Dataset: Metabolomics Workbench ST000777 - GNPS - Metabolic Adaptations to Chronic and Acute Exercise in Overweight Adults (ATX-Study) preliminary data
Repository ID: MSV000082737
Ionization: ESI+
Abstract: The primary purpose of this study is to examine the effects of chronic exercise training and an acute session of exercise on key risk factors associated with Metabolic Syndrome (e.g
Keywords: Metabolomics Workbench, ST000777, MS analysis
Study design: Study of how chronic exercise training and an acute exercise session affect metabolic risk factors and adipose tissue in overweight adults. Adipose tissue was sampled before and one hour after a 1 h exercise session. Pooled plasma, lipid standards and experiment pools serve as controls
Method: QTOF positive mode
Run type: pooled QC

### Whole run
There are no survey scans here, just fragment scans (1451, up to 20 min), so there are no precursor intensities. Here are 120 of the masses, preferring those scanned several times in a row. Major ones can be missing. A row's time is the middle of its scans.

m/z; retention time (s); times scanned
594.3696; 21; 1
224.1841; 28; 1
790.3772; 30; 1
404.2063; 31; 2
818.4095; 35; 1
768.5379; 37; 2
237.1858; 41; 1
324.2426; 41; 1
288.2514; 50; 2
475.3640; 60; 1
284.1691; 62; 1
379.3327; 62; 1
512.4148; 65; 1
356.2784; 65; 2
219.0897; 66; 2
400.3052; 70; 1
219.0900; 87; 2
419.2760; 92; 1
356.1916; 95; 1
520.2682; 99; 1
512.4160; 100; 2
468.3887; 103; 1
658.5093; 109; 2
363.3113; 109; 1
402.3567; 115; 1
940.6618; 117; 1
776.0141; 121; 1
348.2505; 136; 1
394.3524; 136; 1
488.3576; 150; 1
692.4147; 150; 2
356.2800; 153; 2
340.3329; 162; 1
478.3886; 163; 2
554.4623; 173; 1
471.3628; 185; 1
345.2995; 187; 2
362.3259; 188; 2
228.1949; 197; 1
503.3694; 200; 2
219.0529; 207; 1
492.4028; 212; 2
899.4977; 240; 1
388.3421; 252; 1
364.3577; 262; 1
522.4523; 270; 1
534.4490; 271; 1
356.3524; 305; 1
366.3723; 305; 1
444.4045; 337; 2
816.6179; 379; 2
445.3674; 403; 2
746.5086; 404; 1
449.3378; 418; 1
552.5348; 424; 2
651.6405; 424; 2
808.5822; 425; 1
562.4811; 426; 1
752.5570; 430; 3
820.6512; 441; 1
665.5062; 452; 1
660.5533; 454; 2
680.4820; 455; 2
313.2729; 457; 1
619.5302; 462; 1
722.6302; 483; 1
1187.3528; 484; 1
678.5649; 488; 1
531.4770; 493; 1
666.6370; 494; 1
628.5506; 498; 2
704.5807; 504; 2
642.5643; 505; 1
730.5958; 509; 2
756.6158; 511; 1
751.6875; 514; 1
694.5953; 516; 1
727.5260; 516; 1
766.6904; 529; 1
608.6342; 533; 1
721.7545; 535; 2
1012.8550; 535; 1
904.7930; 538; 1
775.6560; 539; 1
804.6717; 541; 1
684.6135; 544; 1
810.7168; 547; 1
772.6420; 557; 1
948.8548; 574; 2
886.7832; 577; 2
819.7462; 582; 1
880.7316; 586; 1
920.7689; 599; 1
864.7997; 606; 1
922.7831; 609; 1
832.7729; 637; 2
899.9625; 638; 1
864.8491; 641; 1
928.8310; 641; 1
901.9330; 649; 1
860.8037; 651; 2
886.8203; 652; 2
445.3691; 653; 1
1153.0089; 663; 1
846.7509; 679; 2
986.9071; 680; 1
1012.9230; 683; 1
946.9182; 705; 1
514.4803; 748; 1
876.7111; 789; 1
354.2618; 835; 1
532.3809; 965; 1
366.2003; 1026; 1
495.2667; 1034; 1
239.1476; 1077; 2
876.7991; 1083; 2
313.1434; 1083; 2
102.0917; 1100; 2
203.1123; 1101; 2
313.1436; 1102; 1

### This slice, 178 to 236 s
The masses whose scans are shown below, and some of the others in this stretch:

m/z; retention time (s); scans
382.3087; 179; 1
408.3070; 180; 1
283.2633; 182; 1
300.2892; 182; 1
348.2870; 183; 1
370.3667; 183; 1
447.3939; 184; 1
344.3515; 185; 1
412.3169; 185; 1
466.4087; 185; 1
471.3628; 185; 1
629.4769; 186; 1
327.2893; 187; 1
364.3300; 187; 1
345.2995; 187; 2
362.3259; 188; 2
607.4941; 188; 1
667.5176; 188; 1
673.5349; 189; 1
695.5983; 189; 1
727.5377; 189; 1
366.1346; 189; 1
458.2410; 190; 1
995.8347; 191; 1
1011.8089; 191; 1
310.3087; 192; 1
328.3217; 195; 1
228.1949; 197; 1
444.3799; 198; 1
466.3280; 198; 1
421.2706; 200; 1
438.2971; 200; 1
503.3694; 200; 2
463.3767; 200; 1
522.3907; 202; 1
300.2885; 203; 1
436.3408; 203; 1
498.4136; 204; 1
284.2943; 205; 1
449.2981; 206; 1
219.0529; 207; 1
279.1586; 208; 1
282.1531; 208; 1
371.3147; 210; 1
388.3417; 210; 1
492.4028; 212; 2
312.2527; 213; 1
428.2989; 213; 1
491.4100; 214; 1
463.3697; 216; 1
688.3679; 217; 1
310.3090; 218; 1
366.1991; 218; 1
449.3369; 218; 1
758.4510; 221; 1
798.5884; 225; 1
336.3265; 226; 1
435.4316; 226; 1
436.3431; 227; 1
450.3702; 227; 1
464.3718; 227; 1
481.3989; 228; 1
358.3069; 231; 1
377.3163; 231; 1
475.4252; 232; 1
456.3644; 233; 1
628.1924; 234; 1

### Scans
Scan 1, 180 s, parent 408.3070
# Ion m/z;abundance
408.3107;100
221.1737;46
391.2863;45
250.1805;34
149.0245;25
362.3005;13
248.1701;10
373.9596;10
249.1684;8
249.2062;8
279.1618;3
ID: Composition C24H42NO4+; not identified further. Class: Benzene and substituted derivatives.
Fragment ions: 221.1737 C11H25O4+; 249.2062 C13H29O4+; 250.1805 C15H24NO2+; 391.2863 C24H39O4+; 408.3107 C24H42NO4+ (precursor)

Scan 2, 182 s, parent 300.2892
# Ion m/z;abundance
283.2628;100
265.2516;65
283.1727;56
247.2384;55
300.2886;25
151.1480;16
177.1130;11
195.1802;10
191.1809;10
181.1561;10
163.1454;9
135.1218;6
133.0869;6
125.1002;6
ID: Composition C18H38NO2+; not identified further. This ion alone may not settle the call.
Fragment ions: 151.1480 C11H19+; 265.2516 C18H33O+; 283.2628 C18H35O2+; 300.2886 C18H38NO2+ (precursor)

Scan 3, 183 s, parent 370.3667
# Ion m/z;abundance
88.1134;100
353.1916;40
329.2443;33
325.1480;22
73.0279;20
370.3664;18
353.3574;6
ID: Best ion formula, uncertain: C23H48NO2+.

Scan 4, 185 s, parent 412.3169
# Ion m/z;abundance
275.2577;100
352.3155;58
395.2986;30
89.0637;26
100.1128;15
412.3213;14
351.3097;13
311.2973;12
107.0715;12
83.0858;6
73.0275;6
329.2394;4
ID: By mass alone: 100.1128 C6H14N+, 83.0858 C6H11+.

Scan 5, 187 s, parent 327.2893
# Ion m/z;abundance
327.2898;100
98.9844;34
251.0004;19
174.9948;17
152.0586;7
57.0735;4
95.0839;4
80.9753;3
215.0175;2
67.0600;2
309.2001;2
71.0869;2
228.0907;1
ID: Best ion formula, uncertain: C20H39O3+. This ion alone may not settle the call.

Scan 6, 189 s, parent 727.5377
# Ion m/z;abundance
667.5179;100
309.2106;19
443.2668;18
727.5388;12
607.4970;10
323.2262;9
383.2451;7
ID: Precursor loses C2H4O2 to 667.5179. Tentative formulas, best first: C40H76N2O7P+ 0.38.

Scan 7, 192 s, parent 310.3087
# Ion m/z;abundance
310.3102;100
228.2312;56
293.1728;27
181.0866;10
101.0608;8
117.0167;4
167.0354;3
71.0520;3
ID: Likely formula C20H39NO ([M+H]+, ion C20H40NO+).
Possible structures for C20H39NO [M+H]+ (probability): N-cyclohexyltetradecanamide, CCCCCCCCCCCCCC(=O)NC1CCCCC1: 0.45; not listed: 0.55
Fragment ions: 228.2312 C14H30NO+; 310.3102 C20H40NO+ (precursor)

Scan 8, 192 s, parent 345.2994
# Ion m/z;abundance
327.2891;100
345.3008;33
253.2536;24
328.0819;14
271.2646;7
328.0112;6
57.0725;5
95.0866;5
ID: Likely formula C20H40O4 ([M+H]+, ion C20H41O4+). Class: Glycerolipids. This scan alone may not settle the call.
Fragment ions: 253.2536 C17H33O+; 271.2646 C17H35O2+; 327.2891 C20H39O3+; 345.3008 C20H41O4+ (precursor)

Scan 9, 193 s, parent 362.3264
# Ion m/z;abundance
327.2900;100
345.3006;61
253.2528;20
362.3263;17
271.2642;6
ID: Comes out with scan 8, and together they fit one molecule, C20H40O4, as [M+H]+ there and [M+NH4]+ here. Probably MG 17:0, C20H40O4, as [M+NH4]+.
Fragment ions: 253.2528 C17H33O+; 271.2642 C17H35O2+; 327.2900 C20H39O3+; 345.3006 C20H41O4+; 362.3263 C20H44NO4+ (precursor)

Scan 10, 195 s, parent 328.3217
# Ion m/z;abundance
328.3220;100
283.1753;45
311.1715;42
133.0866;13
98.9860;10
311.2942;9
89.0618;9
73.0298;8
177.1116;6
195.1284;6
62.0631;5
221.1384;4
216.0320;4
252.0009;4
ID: Best ion formula, uncertain: C20H42NO2+.

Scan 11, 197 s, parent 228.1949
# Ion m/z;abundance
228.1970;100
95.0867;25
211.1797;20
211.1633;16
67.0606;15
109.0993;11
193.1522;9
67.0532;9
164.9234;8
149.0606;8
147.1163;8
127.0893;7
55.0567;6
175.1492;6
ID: Composition C13H26NO2+; not identified further.

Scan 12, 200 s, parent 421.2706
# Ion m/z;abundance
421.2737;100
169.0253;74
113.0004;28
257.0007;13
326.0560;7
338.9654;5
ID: Tentative formulas, best first: C21H42O6P+ 0.56. The first would be C21H41O6P as [M+H]+. Under C21H42O6P+: assigned product ions: 169.0253 C4H10O5P+, 113.0004 CH6O4P+.

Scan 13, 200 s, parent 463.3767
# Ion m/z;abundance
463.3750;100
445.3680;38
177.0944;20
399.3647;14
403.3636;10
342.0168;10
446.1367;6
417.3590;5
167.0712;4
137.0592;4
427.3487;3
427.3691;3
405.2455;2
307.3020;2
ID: Precursor loses H2O to 445.3680. By mass alone: 167.0712 C9H11O3+.

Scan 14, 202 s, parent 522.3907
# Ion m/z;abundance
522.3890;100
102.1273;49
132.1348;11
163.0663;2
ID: Best ion formula, uncertain: C27H57NO6P+.
Fragment ions: 102.1273 C6H16N+; 522.3890 C27H57NO6P+ (precursor)

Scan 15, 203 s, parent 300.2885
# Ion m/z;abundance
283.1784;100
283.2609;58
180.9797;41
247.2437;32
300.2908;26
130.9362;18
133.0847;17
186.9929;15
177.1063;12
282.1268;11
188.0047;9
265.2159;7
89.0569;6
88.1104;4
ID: Best ion formula, uncertain: C18H38NO2+. Some main peaks are unassigned, so the spectrum may be mixed.

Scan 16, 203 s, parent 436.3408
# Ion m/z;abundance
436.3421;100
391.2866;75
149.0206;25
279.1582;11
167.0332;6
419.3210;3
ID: Likely formula C26H42O4 ([M+NH4]+, ion C26H46NO4+). Class: Benzene and substituted derivatives.
Fragment ions: 167.0332 C8H7O4+; 279.1582 C16H23O4+; 391.2866 C24H39O4+; 436.3421 C26H46NO4+ (precursor)

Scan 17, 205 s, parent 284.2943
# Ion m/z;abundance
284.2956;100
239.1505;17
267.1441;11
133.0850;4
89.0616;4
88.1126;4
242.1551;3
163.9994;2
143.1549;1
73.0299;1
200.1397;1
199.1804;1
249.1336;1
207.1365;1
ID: Best ion formula, uncertain: C18H38NO+.

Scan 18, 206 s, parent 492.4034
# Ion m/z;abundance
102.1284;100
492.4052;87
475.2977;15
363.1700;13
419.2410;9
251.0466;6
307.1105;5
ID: By mass alone: 102.1284 C6H16N+. Tentative formulas, best first: C30H54NO4+ 0.26.

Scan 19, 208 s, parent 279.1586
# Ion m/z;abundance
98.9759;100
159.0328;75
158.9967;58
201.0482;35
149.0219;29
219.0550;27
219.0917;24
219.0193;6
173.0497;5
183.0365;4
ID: Probably not a sample metabolite as such: calcium adduct ion, CaC10H27N2O4+.

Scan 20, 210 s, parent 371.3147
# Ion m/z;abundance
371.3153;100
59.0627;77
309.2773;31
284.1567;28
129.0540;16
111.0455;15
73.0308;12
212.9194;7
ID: Best ion formula, uncertain: C22H43O4+. This ion alone may not settle the call.

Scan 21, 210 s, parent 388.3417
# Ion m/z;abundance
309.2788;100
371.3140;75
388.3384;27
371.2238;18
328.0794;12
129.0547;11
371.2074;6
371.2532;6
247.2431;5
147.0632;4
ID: Tentative formulas, best first: C22H46NO4+ 0.81. Under C22H46NO4+: assigned product ions: 371.3140 C22H43O4+, 309.2788 C20H37O2+, 129.0547 C6H9O3+.

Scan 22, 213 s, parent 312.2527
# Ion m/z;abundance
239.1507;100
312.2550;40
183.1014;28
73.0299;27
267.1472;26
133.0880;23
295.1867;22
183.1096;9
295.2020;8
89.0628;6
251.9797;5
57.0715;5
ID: Composition C18H34NO3+; not identified further.

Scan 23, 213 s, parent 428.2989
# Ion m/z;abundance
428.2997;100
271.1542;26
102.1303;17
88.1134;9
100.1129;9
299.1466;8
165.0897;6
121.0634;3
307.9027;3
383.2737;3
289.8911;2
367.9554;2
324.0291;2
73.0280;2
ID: By mass alone: 100.1129 C6H14N+, 73.0280 C3H5O2+.

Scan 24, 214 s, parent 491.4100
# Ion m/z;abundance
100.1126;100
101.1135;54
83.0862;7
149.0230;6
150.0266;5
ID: By mass alone: 100.1126 C6H14N+, 83.0862 C6H11+.

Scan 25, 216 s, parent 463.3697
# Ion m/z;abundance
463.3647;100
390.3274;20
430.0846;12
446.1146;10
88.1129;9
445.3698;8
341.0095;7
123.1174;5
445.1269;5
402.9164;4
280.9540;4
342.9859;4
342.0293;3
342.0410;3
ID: By mass alone: 123.1174 C9H15+, 88.1129 C5H14N+.

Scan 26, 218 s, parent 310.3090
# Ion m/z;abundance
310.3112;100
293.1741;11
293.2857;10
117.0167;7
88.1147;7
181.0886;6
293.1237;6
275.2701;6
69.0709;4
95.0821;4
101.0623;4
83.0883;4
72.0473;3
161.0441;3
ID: Best ion formula, uncertain: C20H40NO+. The call may need more than this one scan.

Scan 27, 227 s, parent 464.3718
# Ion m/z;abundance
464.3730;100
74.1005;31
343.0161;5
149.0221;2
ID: Reads as siloxane background ion. This scan alone may not settle the call.

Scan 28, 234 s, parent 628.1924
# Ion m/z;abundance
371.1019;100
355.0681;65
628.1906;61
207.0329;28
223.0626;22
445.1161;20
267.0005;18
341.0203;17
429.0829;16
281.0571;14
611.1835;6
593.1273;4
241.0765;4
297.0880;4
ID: Reads as siloxane background ion.

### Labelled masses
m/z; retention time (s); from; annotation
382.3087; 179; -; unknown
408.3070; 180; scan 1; C24H42NO4+
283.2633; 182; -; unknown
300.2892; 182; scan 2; probably C18H38NO2+
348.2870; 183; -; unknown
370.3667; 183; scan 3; tentatively C23H48NO2+
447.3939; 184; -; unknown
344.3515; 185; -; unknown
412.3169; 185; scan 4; unknown
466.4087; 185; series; probably an ethoxylated polymer, in a series 44.026 Da apart in neutral mass
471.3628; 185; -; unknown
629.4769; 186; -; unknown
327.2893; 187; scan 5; tentatively C20H39O3+
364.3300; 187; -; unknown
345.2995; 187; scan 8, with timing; probably [M+H]+ of the molecule that gives 362.3259 (likely MG 17:0)
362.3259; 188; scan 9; likely MG 17:0, C20H40O4 [M+NH4]+
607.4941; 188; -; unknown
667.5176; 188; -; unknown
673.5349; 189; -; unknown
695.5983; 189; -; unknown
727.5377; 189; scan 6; unknown
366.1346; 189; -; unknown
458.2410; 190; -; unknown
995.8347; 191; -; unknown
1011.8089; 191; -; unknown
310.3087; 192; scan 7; probably C20H39NO [M+H]+
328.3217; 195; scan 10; tentatively C20H42NO2+
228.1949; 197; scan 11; probably C13H26NO2+
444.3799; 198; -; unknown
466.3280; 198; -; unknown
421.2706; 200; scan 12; unknown
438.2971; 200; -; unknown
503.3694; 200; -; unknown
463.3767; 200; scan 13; unknown
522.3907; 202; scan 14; tentatively C27H57NO6P+
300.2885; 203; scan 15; tentatively C18H38NO2+ (the spectrum may be mixed)
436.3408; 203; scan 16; probably C26H42O4 [M+NH4]+
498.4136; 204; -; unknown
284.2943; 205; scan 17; tentatively C18H38NO+
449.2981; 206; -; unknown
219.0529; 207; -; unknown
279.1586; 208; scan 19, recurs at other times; probably a calcium adduct ion (perhaps background, or a peak's tail)
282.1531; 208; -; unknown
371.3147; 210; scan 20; tentatively C22H43O4+
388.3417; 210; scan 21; unknown
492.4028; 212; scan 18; unknown
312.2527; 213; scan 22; probably C18H34NO3+
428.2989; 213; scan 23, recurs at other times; unknown (perhaps background, or a peak's tail)
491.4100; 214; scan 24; unknown
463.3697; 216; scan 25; unknown
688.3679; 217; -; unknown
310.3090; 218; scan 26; tentatively C20H40NO+
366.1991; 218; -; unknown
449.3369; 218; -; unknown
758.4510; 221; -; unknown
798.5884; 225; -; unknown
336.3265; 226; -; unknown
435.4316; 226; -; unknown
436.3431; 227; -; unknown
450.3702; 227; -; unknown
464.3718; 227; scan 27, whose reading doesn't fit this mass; unknown
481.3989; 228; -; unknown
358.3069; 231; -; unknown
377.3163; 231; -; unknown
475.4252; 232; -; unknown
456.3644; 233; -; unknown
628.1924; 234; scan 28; probably a siloxane background ion

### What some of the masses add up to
- At 188 s, 2 masses probably come from one molecule, likely MG 17:0 (C20H40O4): 362.3259 [M+NH4]+ and 345.2995 [M+H]+.